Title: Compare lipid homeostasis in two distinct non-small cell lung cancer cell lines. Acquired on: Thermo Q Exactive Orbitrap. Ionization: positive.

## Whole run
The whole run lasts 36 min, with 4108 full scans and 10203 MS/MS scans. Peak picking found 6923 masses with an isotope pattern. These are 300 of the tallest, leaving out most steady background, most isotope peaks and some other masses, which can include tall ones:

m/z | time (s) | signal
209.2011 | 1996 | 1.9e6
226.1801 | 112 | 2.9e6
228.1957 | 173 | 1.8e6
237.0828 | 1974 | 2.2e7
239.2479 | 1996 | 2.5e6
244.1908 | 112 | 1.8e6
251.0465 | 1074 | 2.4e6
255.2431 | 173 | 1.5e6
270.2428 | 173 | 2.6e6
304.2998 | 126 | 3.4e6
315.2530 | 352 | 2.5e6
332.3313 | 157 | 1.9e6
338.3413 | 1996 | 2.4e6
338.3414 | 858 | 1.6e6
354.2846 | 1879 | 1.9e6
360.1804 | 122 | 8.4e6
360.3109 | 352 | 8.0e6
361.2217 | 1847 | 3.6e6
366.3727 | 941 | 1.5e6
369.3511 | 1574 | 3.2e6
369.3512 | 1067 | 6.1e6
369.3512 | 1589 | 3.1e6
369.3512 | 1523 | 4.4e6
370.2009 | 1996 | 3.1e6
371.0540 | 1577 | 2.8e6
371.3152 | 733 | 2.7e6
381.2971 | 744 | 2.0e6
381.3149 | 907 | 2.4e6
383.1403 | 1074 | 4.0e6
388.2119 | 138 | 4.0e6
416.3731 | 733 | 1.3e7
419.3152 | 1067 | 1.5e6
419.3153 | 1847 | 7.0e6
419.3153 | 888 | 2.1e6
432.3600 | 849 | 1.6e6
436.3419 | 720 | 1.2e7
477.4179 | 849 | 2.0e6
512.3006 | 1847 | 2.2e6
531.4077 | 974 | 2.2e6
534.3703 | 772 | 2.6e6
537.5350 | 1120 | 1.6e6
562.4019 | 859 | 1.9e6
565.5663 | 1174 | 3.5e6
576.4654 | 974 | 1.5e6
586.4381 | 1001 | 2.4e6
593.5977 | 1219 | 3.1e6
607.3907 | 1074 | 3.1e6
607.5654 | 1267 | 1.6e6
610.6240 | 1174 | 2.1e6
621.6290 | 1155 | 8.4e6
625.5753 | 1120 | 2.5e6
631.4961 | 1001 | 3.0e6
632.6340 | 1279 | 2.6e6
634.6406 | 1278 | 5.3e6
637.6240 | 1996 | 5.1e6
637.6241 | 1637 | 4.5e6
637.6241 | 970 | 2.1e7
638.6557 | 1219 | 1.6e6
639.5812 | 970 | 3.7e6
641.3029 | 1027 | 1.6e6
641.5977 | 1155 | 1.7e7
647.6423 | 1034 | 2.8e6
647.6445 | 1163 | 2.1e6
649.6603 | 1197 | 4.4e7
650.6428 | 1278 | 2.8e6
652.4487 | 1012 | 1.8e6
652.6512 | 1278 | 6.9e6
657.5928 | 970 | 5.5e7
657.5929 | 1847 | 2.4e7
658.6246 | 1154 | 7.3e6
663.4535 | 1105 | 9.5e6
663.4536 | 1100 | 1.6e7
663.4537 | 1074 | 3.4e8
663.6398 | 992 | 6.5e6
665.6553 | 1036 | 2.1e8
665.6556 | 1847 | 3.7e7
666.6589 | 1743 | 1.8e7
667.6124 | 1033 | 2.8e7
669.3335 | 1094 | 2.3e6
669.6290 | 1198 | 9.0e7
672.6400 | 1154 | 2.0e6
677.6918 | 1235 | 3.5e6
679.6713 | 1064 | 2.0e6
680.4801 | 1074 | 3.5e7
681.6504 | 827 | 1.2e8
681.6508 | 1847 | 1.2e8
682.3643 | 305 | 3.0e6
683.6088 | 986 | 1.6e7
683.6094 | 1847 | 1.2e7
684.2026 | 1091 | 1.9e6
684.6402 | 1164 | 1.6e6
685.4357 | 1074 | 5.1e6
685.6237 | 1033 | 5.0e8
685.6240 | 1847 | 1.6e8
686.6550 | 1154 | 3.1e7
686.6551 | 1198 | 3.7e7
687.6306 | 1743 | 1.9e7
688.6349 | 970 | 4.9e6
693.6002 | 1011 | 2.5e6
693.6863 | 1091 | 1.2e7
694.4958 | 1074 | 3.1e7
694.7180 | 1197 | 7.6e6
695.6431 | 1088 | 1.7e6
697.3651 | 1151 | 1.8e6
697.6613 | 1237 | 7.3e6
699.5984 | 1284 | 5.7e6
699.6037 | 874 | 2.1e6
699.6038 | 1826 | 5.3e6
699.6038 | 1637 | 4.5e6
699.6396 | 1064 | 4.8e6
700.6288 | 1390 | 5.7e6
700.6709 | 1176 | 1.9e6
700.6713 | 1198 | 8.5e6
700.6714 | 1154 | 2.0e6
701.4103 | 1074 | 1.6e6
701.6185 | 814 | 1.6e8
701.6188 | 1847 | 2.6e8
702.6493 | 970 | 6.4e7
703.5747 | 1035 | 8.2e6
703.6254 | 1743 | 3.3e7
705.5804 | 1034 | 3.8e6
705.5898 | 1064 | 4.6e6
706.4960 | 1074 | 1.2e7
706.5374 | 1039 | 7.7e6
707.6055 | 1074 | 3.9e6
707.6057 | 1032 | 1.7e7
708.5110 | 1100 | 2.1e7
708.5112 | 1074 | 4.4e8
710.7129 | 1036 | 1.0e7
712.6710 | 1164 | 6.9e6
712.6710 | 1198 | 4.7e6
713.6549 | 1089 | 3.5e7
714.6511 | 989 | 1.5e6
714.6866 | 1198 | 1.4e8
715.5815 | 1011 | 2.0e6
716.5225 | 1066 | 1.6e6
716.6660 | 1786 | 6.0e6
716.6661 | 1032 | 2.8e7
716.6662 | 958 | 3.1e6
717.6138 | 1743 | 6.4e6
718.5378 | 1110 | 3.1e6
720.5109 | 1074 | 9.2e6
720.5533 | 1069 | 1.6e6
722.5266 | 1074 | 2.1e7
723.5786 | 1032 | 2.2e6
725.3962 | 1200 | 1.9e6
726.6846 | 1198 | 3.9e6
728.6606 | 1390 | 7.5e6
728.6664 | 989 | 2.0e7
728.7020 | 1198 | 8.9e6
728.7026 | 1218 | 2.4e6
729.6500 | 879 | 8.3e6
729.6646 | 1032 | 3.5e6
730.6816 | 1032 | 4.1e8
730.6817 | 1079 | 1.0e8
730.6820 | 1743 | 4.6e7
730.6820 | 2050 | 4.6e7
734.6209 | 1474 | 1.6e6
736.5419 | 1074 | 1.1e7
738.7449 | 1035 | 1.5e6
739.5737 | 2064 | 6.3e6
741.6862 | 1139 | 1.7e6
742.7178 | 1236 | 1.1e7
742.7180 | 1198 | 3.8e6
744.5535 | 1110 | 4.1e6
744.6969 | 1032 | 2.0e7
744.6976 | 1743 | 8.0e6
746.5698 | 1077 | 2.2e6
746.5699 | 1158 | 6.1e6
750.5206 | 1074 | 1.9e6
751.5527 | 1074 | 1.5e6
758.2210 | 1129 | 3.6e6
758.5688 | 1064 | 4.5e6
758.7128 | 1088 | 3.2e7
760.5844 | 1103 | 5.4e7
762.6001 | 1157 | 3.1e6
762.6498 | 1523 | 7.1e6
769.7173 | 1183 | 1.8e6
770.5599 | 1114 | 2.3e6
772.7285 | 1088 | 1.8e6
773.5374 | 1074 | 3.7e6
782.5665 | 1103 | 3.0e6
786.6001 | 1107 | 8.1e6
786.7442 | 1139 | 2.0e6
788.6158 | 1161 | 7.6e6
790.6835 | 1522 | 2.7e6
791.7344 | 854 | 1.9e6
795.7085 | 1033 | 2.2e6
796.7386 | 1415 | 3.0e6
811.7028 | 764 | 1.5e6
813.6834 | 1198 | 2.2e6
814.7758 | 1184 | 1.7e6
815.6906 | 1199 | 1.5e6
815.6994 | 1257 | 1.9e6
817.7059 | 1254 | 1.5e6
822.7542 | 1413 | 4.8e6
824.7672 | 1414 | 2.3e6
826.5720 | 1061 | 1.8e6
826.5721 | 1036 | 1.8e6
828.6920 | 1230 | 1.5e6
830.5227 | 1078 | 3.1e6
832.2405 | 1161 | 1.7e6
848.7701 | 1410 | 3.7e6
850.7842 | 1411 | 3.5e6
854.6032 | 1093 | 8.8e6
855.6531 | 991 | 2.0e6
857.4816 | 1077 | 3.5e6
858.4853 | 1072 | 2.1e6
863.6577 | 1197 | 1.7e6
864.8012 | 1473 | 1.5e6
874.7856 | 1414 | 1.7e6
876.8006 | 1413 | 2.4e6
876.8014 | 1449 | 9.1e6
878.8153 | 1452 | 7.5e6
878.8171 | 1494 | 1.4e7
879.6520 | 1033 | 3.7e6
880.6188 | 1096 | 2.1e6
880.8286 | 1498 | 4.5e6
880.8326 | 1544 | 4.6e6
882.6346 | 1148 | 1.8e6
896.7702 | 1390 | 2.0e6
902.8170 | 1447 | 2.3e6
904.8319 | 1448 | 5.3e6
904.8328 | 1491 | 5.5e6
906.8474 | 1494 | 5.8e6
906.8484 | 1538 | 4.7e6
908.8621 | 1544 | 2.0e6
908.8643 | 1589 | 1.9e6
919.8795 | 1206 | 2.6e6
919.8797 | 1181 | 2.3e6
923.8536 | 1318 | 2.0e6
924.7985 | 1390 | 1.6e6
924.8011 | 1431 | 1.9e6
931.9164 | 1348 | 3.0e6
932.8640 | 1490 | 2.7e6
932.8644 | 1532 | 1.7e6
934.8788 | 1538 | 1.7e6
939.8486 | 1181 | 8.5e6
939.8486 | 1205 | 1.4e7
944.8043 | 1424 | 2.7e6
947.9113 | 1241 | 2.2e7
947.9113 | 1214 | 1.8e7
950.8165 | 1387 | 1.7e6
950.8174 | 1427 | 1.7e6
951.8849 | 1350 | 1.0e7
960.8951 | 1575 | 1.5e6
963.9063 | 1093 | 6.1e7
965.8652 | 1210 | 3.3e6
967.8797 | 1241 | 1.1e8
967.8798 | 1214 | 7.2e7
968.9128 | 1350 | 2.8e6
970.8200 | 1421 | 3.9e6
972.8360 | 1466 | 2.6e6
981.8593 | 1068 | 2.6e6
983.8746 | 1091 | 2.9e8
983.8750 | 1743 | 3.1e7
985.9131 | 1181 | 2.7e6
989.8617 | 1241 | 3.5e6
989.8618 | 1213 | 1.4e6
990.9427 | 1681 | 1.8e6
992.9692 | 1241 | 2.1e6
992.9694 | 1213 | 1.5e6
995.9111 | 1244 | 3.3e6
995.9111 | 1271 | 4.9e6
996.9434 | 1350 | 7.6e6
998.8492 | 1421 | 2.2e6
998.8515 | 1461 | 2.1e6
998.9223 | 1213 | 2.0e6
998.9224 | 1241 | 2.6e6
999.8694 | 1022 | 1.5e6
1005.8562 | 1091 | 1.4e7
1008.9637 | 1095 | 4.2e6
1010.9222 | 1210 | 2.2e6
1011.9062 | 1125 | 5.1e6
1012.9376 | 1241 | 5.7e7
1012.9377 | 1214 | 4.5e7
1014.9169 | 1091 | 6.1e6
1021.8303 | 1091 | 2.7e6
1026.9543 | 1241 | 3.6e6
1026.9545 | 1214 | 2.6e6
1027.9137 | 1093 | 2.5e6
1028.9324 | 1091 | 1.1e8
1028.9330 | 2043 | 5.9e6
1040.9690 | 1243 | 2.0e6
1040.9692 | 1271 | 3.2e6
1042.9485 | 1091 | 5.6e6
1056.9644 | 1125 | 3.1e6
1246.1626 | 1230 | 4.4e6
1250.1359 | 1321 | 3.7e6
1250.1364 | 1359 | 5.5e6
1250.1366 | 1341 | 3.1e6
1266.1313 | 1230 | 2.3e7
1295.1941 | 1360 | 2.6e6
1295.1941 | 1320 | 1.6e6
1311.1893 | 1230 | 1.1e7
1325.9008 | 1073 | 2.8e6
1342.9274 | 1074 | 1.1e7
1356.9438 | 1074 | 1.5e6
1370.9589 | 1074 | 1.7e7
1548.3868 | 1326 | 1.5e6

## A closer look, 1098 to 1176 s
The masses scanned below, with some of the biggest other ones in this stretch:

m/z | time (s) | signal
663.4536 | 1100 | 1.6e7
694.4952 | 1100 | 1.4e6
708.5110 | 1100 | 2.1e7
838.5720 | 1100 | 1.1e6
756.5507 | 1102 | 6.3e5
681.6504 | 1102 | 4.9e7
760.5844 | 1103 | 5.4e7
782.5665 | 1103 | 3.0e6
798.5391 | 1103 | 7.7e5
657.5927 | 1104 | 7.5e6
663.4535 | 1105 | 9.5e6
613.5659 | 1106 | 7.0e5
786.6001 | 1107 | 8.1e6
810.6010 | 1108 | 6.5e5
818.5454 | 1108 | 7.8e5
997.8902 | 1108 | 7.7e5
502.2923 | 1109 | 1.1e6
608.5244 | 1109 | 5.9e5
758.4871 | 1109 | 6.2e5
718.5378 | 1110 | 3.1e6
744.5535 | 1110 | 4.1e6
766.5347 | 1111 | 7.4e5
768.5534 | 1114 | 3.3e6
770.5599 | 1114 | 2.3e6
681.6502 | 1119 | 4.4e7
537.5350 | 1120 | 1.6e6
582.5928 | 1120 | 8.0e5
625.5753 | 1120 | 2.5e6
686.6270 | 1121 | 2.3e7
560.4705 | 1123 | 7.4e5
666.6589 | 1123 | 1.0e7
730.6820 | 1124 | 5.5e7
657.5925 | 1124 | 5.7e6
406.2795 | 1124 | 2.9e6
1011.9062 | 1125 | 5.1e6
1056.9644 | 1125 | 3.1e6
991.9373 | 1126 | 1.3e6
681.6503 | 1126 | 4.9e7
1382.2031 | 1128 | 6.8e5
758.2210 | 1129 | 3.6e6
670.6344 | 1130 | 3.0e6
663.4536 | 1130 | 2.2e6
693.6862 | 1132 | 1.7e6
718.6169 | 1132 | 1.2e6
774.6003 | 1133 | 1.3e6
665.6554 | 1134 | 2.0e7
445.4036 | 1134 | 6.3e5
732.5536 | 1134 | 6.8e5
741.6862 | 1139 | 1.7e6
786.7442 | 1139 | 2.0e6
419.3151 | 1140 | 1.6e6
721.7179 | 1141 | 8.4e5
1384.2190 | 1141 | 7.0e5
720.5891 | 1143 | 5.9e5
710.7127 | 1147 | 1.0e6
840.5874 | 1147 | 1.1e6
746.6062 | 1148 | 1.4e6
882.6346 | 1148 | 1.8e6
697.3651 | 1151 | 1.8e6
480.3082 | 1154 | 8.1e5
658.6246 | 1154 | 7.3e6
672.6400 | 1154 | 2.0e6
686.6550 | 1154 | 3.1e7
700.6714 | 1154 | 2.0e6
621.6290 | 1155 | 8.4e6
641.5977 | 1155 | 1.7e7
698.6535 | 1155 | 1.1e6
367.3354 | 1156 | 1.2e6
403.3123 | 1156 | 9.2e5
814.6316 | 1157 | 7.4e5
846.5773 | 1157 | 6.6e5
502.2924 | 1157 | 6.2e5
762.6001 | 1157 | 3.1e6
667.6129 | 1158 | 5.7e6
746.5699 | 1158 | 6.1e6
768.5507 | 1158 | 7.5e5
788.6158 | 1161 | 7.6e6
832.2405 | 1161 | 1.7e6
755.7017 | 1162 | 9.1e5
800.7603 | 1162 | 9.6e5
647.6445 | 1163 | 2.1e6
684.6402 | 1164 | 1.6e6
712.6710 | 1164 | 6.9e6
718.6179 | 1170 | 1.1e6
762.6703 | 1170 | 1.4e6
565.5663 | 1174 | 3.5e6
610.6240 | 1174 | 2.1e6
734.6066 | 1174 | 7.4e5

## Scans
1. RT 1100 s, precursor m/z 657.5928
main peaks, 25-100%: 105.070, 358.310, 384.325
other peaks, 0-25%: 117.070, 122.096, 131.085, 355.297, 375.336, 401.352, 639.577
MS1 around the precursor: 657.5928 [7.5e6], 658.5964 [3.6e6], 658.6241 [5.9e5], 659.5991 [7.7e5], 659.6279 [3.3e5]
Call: Tentative composition C42H77N2O3+. (p = 0.65).
Peak assignments: m/z 105.070 C8H9+ | m/z 117.070 C9H9+ | m/z 122.096 C8H12N+ | m/z 131.085 C10H11+ | m/z 358.310 C24H40NO+ | m/z 375.336 C24H43N2O+ | m/z 384.325 C26H42NO+ | m/z 401.352 C26H45N2O+ | m/z 639.577 C42H75N2O2+ (loss of H2O)

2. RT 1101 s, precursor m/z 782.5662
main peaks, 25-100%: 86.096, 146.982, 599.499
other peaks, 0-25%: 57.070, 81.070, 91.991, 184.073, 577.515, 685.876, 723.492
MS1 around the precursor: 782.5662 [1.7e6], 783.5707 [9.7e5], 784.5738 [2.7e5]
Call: Probably PC 34:1, C42H82NO8P, as [M+Na]+. (p = 0.90).
Peak assignments: m/z 57.070 C4H9+ | m/z 81.070 C6H9+ | m/z 86.096 C5H12N+ | m/z 146.982 C2H5NaO4P+ | m/z 723.492 C39H73NaO8P+ (loss of C3H9N)

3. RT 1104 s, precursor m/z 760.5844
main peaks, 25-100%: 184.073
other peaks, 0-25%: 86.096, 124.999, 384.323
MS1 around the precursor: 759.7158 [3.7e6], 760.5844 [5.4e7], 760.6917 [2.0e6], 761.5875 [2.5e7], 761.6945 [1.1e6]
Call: Appears at about the same time as scan 2, and the two masses fit one molecule, C42H82NO8P, as [M+Na]+ there and [M+H]+ here. phosphatidylcholine; PC 34:1; C42H82NO8P; [M+H]+. Only the total of carbons and double bonds is known.
Peak assignments: m/z 86.096 C5H12N+ | m/z 184.073 C5H15NO4P+

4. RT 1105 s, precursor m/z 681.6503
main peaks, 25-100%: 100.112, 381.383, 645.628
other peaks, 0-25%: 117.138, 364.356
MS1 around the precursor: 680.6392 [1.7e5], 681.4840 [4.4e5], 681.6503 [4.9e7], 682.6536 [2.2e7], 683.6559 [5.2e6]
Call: Tentatively CCCCCCC(O)CCCCCCCCCCC(=O)NCCCCCCNC(=O)CCCCCCCCCCC(O)CCCCCC or a related isomer (C42H84N2O4, [M+H]+). (p = 0.51). Likely class: Fatty Acyls.
Peak assignments: m/z 100.112 C6H14N+ | m/z 117.138 C6H17N2+ | m/z 364.356 C24H46NO+ | m/z 381.383 C24H49N2O+ | m/z 645.628 C42H81N2O2+ (loss of 2 H2O)

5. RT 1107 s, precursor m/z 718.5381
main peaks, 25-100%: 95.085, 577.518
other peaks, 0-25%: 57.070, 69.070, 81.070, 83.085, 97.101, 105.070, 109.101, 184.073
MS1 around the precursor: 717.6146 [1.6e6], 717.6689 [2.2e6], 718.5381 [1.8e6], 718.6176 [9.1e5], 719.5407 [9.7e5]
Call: Ion formula C39H77NO8P+; adduct and structure open. (p = 0.99). Likely class: Glycerophospholipids.
Peak assignments: m/z 57.070 C4H9+ | m/z 69.070 C5H9+ | m/z 81.070 C6H9+ | m/z 83.085 C6H11+ | m/z 95.085 C7H11+ | m/z 97.101 C7H13+ | m/z 105.070 C8H9+ | m/z 109.101 C8H13+ | m/z 184.073 C5H15NO4P+ | m/z 577.518 C37H69O4+

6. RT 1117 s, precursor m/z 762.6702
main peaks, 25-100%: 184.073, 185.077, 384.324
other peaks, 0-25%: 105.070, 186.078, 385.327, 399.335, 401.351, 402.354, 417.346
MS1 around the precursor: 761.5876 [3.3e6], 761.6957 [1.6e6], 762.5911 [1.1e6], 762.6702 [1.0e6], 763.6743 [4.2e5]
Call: By mass alone: 105.070 C8H9+. No formula scored well. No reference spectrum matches. The spectrum may be mixed.

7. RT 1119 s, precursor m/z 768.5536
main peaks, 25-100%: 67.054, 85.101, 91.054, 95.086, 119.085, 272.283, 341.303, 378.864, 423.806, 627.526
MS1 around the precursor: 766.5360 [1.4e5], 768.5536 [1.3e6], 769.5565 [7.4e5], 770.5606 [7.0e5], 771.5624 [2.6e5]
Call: Ion formula C43H79NO8P+; adduct and structure open. (p = 1.00). Likely class: Glycerophospholipids.
Peak assignments: m/z 67.054 C5H7+ | m/z 85.101 C6H13+ | m/z 91.054 C7H7+ | m/z 95.086 C7H11+ | m/z 119.085 C9H11+ | m/z 341.303 C21H41O3+

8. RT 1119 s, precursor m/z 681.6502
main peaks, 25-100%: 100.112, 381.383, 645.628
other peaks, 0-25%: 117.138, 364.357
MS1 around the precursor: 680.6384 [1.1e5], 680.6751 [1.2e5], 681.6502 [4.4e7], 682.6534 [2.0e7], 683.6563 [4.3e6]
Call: Ion formula C42H85N2O4+; adduct and structure open. (p = 1.00). Likely class: Fatty Acyls.
Peak assignments: m/z 100.112 C6H14N+ | m/z 117.138 C6H17N2+ | m/z 364.357 C24H46NO+ | m/z 381.383 C24H49N2O+ | m/z 645.628 C42H81N2O2+ (loss of 2 H2O)

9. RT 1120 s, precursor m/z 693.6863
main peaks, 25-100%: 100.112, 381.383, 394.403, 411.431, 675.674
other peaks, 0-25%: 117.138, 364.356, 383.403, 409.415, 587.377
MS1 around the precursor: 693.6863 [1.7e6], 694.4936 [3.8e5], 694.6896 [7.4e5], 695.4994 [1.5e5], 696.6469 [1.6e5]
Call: Tentative composition C44H89N2O3+. (p = 0.80).
Peak assignments: m/z 100.112 C6H14N+ | m/z 117.138 C6H17N2+ | m/z 364.356 C24H46NO+ | m/z 381.383 C24H49N2O+ | m/z 394.403 C26H52NO+ | m/z 409.415 C26H53N2O+ | m/z 411.431 C26H55N2O+ | m/z 675.674 C44H87N2O2+ (loss of H2O)

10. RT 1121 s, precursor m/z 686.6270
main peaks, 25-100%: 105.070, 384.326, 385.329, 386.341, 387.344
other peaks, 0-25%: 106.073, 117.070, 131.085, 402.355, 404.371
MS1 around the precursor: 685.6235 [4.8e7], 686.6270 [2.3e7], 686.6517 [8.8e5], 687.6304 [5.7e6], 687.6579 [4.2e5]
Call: Ion C44H81N2O3+, likely [M+H]+ of C44H80N2O3; structure open. (p = 0.76) Likely class: Fatty Acyls. What was isolated is the M+1 isotope of that ion.

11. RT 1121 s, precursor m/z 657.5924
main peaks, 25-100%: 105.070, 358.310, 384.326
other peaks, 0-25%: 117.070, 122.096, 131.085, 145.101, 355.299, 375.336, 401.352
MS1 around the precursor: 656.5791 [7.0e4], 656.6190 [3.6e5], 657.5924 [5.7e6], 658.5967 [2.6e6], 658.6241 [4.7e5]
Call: Tentative composition C42H77N2O3+. (p = 0.65).
Peak assignments: m/z 105.070 C8H9+ | m/z 117.070 C9H9+ | m/z 122.096 C8H12N+ | m/z 131.085 C10H11+ | m/z 355.299 C25H39O+ | m/z 358.310 C24H40NO+ | m/z 375.336 C24H43N2O+ | m/z 384.326 C26H42NO+ | m/z 401.352 C26H45N2O+

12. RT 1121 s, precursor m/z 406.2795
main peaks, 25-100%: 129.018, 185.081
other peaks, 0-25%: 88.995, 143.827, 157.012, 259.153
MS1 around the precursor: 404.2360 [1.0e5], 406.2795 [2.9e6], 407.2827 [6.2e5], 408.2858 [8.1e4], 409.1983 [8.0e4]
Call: Ion C20H40NO7+, likely [M+NH4]+ of C20H36O7; structure open. (p = 0.99). Likely class: Carboxylic acids and derivatives.
Peak assignments: m/z 129.018 C5H5O4+ | m/z 157.012 C6H5O5+ | m/z 185.081 C9H13O4+ | m/z 259.153 C13H23O5+
Structure candidates for C20H36O7 [M+NH4]+, most likely first: CCCCCCOC(=O)C(O)(CC(=O)OCCCC)CC(=O)OCCCC, p=28% | CCCCCCOC(=O)CC(O)(CC(=O)OCCCC)C(=O)OCCCC (in silico), p=15% | tributyl 2-ethoxypropane-1,2,3-tricarboxylate, CCCCOC(=O)CC(CC(=O)OCCCC)(OCC)C(=O)OCCCC, p=4% | none of these, p=53%

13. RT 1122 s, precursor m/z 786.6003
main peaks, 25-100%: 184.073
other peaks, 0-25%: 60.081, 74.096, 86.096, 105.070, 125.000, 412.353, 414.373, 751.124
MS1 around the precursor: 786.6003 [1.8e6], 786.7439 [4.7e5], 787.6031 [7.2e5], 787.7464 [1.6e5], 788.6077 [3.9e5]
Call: Level 3: PC 36:2 | C44H84NO8P | [M+H]+.
Peak assignments: m/z 86.096 C5H12N+ | m/z 184.073 C5H15NO4P+ | m/z 414.373 C28H48NO+

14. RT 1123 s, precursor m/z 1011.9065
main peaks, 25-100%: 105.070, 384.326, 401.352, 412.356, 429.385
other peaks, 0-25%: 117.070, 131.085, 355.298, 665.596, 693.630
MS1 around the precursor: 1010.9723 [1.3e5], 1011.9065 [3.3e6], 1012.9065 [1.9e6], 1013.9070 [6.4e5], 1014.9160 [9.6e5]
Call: By mass alone: 131.085 C10H11+, 117.070 C9H9+, 105.070 C8H9+. No formula scored well. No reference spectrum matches.

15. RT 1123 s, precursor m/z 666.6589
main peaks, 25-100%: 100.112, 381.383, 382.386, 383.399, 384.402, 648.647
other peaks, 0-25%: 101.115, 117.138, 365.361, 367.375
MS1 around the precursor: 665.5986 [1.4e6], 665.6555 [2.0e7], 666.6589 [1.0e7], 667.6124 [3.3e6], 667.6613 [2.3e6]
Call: Ion formula C42H85N2O3+; adduct and structure open. What was isolated is the M+1 isotope of that ion.

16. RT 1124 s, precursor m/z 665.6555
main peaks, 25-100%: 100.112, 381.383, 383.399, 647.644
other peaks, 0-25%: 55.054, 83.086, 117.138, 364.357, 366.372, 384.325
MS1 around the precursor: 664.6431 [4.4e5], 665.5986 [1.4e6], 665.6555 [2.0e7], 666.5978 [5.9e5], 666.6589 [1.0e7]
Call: Ion C42H85N2O3+, likely [M+H]+ of C42H84N2O3; structure open. (p = 0.99). Likely class: Fatty Acyls.
Peak assignments: m/z 83.086 C6H11+ | m/z 100.112 C6H14N+ | m/z 117.138 C6H17N2+ | m/z 364.357 C24H46NO+ | m/z 366.372 C24H48NO+ | m/z 381.383 C24H49N2O+ | m/z 383.399 C24H51N2O+ | m/z 647.644 C42H83N2O2+ (loss of H2O)
Structure candidates for C42H84N2O3 [M+H]+, most likely first: CCCCCCCCCCCCCCCCCC(=O)NCCCCCCNC(=O)CCCCCCCCCCC(O)CCCCCC (in silico), p=18% | CCCCCCCCCCCCCCCCCC(=O)NCCCCCCNC(=O)CC(O)CCCCCCCCCCCCCCC (in silico), p=3% | none of these, p=79%

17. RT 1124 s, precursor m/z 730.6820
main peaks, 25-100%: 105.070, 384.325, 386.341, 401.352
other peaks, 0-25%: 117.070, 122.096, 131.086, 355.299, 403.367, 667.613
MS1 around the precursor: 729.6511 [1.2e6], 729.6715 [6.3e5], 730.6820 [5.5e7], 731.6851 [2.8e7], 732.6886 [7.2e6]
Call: By mass alone: 131.086 C10H11+, 117.070 C9H9+, 105.070 C8H9+. Ranked ion formulas (unconfirmed): C46H88N3O3+ 0.24. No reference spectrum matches.

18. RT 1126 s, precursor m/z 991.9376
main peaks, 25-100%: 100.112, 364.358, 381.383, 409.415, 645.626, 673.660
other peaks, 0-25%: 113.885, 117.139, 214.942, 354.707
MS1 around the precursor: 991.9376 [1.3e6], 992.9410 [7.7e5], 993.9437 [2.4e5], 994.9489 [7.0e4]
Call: By mass alone: 117.139 C6H17N2+, 100.112 C6H14N+. No formula scored well. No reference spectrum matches.

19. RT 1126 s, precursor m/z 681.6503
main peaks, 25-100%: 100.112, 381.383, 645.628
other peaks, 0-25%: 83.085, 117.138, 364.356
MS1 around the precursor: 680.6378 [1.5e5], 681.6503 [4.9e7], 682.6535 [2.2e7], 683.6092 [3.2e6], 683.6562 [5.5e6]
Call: Ion formula C42H85N2O4+; adduct and structure open. (p = 1.00). Likely class: Fatty Acyls.
Peak assignments: m/z 100.112 C6H14N+ | m/z 117.138 C6H17N2+ | m/z 364.356 C24H46NO+ | m/z 381.383 C24H49N2O+ | m/z 645.628 C42H81N2O2+ (loss of 2 H2O)

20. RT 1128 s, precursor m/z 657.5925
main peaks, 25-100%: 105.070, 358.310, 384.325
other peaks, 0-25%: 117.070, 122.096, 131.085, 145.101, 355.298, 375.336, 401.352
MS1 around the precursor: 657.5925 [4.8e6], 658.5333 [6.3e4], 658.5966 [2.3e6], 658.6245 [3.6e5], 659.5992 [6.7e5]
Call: Tentative composition C42H77N2O3+. (p = 0.65).
Peak assignments: m/z 105.070 C8H9+ | m/z 117.070 C9H9+ | m/z 122.096 C8H12N+ | m/z 131.085 C10H11+ | m/z 145.101 C11H13+ | m/z 355.298 C25H39O+ | m/z 358.310 C24H40NO+ | m/z 375.336 C24H43N2O+ | m/z 384.325 C26H42NO+ | m/z 401.352 C26H45N2O+

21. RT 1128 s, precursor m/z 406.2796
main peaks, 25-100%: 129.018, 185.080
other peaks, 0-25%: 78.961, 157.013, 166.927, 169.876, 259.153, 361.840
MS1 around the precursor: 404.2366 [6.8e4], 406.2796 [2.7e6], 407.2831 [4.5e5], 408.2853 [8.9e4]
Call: Ion C20H40NO7+, likely [M+NH4]+ of C20H36O7; structure open. (p = 0.97). Likely class: Carboxylic acids and derivatives.
Peak assignments: m/z 129.018 C5H5O4+ | m/z 157.013 C6H5O5+ | m/z 185.080 C9H13O4+ | m/z 259.153 C13H23O5+
Structure candidates for C20H36O7 [M+NH4]+, most likely first: CCCCCCOC(=O)C(O)(CC(=O)OCCCC)CC(=O)OCCCC, p=28% | CCCCCCOC(=O)CC(O)(CC(=O)OCCCC)C(=O)OCCCC (in silico), p=15% | tributyl 2-ethoxypropane-1,2,3-tricarboxylate, CCCCOC(=O)CC(CC(=O)OCCCC)(OCC)C(=O)OCCCC, p=4% | none of these, p=53%

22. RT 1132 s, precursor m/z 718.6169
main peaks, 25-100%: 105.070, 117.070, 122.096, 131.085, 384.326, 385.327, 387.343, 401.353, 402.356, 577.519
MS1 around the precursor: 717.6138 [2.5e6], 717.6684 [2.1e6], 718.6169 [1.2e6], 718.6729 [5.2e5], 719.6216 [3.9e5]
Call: By mass alone: 131.085 C10H11+, 122.096 C8H12N+, 117.070 C9H9+, 105.070 C8H9+. No formula scored well. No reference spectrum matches.

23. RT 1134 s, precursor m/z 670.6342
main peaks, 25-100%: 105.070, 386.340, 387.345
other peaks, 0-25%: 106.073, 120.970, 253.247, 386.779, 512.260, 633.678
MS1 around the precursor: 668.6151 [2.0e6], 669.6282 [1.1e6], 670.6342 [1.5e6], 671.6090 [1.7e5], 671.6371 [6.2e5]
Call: Ranked ion formulas (unconfirmed): C41H84NO5+ 0.58. The first would be C41H80O5 as [M+NH4]+. Under C41H84NO5+: peaks explained: 387.345 C23H47O4+, 105.070 C8H9+. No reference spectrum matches.

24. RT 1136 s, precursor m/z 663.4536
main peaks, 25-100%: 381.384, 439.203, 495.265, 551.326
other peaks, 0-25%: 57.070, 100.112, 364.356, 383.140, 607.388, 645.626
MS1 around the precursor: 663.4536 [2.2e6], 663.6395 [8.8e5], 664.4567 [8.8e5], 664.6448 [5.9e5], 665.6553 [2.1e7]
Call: Tentative composition C42H64O4P+. This spectrum alone may not be enough to confirm it. (p = 0.74).
Peak assignments: m/z 57.070 C4H9+ | m/z 383.140 C22H24O4P+ | m/z 439.203 C26H32O4P+ | m/z 495.265 C30H40O4P+ | m/z 551.326 C34H48O4P+ | m/z 607.388 C38H56O4P+ (loss of C4H8)
Structure candidates for C42H63O4P [M+H]+, most likely first: Tris(2,4-di-tert-butylphenyl)phosphate, CC(C)(C)c1ccc(OP(=O)(Oc2ccc(C(C)(C)C)cc2C(C)(C)C)Oc2ccc(C(C)(C)C)cc2C(C)(C)C)c(C(C)(C)C)c1, p=12% | tris[4-(2,4,4-trimethylpentan-2-yl)phenyl] phosphate, CC(C)(C)CC(C)(C)c1ccc(OP(=O)(Oc2ccc(C(C)(C)CC(C)(C)C)cc2)Oc2ccc(C(C)(C)CC(C)(C)C)cc2)cc1, p=3% | tris(4-octylphenyl) phosphate, CCCCCCCCc1ccc(OP(=O)(Oc2ccc(CCCCCCCC)cc2)Oc2ccc(CCCCCCCC)cc2)cc1, p=3% | tris(3,5-ditert-butylphenyl) phosphate, CC(C)(C)c1cc(OP(=O)(Oc2cc(C(C)(C)C)cc(C(C)(C)C)c2)Oc2cc(C(C)(C)C)cc(C(C)(C)C)c2)cc(C(C)(C)C)c1, p=3% | none of these, p=79%

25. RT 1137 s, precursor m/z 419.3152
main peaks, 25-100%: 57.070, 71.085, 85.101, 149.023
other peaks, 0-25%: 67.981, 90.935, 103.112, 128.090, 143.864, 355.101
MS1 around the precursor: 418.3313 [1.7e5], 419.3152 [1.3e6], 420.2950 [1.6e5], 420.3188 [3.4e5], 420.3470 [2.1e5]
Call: Ranked ion formulas (unconfirmed): C26H43O4+ 0.87. The first would be C26H42O4 as [M+H]+. Under C26H43O4+: fragment formulas: 149.023 C8H5O3+, 85.101 C6H13+, 71.085 C5H11+, 57.070 C4H9+. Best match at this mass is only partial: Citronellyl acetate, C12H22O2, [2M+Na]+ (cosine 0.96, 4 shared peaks).

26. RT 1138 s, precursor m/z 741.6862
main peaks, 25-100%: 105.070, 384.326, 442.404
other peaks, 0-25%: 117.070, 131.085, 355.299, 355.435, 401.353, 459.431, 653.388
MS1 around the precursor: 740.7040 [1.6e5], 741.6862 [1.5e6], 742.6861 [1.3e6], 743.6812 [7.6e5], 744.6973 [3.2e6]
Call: By mass alone: 131.085 C10H11+, 117.070 C9H9+, 105.070 C8H9+. Ranked ion formulas (unconfirmed): C48H89N2O3+ 0.28. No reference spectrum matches.

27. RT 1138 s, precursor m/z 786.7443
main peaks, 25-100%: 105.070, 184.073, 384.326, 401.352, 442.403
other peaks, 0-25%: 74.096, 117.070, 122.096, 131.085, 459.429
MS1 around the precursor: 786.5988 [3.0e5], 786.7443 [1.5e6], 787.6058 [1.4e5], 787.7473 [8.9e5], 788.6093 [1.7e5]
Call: By mass alone: 131.085 C10H11+, 122.096 C8H12N+, 117.070 C9H9+, 105.070 C8H9+, 74.096 C4H12N+. No formula scored well. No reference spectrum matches.

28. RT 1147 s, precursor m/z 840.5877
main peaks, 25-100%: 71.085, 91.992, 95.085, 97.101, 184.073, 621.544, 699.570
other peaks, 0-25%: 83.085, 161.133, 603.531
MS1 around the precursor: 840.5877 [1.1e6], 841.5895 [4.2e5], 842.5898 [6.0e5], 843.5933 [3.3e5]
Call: Losses from the precursor: C2H8NO4P to 699.570. By mass alone: 161.133 C12H17+, 97.101 C7H13+, 95.085 C7H11+, 83.085 C6H11+, 71.085 C5H11+. No formula scored well. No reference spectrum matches.

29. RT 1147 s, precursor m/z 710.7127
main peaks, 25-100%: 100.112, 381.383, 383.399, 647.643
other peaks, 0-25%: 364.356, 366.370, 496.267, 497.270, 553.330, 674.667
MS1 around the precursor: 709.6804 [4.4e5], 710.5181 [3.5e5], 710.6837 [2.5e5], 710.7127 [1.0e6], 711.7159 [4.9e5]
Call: Tentative composition C44H92N3O3+. This ion alone may not settle the call. (p = 0.76).
Peak assignments: m/z 100.112 C6H14N+ | m/z 364.356 C24H46NO+ | m/z 381.383 C24H49N2O+ | m/z 383.399 C24H51N2O+ | m/z 647.643 C42H83N2O2+

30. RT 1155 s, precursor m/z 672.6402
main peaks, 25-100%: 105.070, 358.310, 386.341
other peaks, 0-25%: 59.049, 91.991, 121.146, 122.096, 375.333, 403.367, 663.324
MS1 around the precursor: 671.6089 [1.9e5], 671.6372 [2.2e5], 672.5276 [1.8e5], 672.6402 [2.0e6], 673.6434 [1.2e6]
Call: By mass alone: 122.096 C8H12N+, 105.070 C8H9+, 59.049 C3H7O+. Ranked ion formulas (unconfirmed): C43H82N3O2+ 0.49. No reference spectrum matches.

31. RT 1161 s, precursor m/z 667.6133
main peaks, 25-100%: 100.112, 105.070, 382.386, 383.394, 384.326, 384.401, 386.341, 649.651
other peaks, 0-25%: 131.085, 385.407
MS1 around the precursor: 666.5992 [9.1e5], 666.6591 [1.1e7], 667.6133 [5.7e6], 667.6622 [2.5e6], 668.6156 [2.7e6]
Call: Ranked ion formulas (unconfirmed): C44H79N2O2+ 0.62. Under C44H79N2O2+: fragments: 386.341 C26H44NO+, 384.326 C26H42NO+, 131.085 C10H11+, 105.070 C8H9+, 100.112 C6H14N+. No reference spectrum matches.

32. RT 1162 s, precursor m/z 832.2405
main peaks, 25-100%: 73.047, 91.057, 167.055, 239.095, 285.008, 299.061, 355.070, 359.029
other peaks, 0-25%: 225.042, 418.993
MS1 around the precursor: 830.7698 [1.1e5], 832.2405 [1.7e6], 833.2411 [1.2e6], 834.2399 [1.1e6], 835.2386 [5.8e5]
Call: Reads as siloxane background ion. (p = 0.95)

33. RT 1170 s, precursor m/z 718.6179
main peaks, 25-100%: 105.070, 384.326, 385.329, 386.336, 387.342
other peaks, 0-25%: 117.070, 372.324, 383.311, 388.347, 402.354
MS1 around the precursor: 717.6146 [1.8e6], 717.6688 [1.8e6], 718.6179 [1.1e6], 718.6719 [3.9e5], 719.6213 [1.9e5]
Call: By mass alone: 117.070 C9H9+, 105.070 C8H9+. No formula scored well. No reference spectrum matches.

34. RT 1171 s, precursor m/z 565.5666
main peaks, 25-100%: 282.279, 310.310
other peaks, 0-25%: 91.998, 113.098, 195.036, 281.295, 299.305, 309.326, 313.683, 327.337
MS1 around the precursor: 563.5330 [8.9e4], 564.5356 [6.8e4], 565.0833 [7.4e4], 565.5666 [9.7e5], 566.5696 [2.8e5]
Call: [M+H]+ of C36H72N2O2; probably N-[2-(hexadecanoylamino)ethyl]octadecanamide, CCCCCCCCCCCCCCCCCC(=O)NCCNC(=O)CCCCCCCCCCCCCCC or a near isomer. (p = 0.73). Likely class: Fatty Acyls.
Peak assignments: m/z 281.295 C18H37N2+ | m/z 282.279 C18H36NO+ | m/z 299.305 C18H39N2O+ | m/z 309.326 C20H41N2+ | m/z 310.310 C20H40NO+ | m/z 327.337 C20H43N2O+

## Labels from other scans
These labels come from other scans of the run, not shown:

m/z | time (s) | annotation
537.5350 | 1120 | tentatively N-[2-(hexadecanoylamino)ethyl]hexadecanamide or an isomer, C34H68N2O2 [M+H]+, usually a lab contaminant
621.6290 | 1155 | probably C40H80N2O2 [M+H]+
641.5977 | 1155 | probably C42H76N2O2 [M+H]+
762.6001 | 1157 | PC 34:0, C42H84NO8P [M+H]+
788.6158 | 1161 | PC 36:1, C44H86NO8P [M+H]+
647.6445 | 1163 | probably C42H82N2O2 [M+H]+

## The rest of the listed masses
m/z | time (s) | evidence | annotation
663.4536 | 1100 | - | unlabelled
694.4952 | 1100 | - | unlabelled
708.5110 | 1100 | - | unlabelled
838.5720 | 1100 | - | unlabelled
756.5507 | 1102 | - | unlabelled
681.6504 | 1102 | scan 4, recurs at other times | tentatively CCCCCCC(O)CCCCCCCCCCC(=O)NCCCCCCNC(=O)CCCCCCCCCCC(O)CCCCCC or an isomer, C42H84N2O4 [M+H]+, usually a lab contaminant (perhaps background, or a peak's tail)
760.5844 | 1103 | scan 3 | PC 34:1, C42H82NO8P [M+H]+
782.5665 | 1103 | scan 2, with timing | probably [M+Na]+ of the molecule that gives 760.5844 (PC 34:1)
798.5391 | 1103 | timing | probably [M+K]+ of the molecule that gives 760.5844 (PC 34:1)
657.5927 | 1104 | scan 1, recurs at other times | tentatively C42H77N2O3+ (perhaps background, or a peak's tail)
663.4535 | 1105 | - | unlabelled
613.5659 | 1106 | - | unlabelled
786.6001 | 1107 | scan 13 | PC 36:2, C44H84NO8P [M+H]+
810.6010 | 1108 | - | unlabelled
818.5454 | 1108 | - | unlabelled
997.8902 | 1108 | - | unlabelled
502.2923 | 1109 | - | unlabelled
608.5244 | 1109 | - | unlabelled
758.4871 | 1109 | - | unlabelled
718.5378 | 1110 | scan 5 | C39H77NO8P+
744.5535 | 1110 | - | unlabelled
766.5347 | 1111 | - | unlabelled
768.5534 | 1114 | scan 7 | C43H79NO8P+
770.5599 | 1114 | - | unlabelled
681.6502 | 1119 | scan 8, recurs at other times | C42H85N2O4+ (perhaps background, or a peak's tail)
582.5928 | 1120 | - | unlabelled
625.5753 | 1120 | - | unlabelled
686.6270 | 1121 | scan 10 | perhaps an isotope peak of C44H81N2O3+
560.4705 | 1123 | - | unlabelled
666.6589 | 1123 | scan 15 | perhaps an isotope peak of C42H85N2O3+
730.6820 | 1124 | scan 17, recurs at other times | unlabelled (perhaps background, or a peak's tail)
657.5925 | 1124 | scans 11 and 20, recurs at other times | tentatively C42H77N2O3+ (perhaps background, or a peak's tail)
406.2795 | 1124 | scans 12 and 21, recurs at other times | probably C20H36O7 [M+NH4]+ (perhaps background, or a peak's tail)
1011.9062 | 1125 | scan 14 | unlabelled
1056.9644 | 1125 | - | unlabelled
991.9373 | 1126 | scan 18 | unlabelled
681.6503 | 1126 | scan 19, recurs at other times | C42H85N2O4+ (perhaps background, or a peak's tail)
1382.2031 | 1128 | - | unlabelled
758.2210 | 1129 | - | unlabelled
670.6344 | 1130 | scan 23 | unlabelled
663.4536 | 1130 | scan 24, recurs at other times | tentatively C42H64O4P+ (perhaps background, or a peak's tail)
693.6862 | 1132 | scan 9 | tentatively C44H89N2O3+
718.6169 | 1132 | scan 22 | unlabelled
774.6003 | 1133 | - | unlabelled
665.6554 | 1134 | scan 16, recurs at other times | probably C42H84N2O3 [M+H]+ (perhaps background, or a peak's tail)
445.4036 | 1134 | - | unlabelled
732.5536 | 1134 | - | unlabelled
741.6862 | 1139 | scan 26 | unlabelled
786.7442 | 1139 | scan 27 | unlabelled
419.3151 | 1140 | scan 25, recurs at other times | unlabelled (perhaps background, or a peak's tail)
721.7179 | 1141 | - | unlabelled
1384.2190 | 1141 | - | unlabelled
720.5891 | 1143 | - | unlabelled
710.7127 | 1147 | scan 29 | tentatively C44H92N3O3+
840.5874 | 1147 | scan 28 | unlabelled
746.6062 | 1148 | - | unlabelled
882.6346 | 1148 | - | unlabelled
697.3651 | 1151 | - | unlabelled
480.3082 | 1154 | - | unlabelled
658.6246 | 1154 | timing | probably [M+NH4]+ of the molecule that gives 641.5977 (C42H76N2O2)
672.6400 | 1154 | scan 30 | unlabelled
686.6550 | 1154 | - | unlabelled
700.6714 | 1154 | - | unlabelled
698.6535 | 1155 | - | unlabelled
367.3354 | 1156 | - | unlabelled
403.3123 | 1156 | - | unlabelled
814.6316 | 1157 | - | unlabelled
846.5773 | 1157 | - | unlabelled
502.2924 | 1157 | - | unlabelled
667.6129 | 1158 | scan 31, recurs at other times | unlabelled (perhaps background, or a peak's tail)
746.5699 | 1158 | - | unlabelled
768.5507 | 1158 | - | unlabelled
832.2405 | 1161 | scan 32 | probably a siloxane background ion
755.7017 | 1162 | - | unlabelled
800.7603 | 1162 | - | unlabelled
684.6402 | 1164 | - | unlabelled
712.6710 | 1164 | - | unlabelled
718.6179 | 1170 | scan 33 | unlabelled
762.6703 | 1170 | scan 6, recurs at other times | unlabelled (perhaps background, or a peak's tail)
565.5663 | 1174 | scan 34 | likely N-[2-(hexadecanoylamino)ethyl]octadecanamide or an isomer, C36H72N2O2 [M+H]+, usually a lab contaminant
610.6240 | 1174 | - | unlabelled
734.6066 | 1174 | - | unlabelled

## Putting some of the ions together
- At 1103 s, 3 masses probably come from one molecule, PC 34:1 (C42H82NO8P): 760.5844 [M+H]+, 782.5665 [M+Na]+ and 798.5391 [M+K]+.
- At 1155 s, 2 masses probably come from one molecule, C42H76N2O2: 641.5977 [M+H]+ and 658.6246 [M+NH4]+.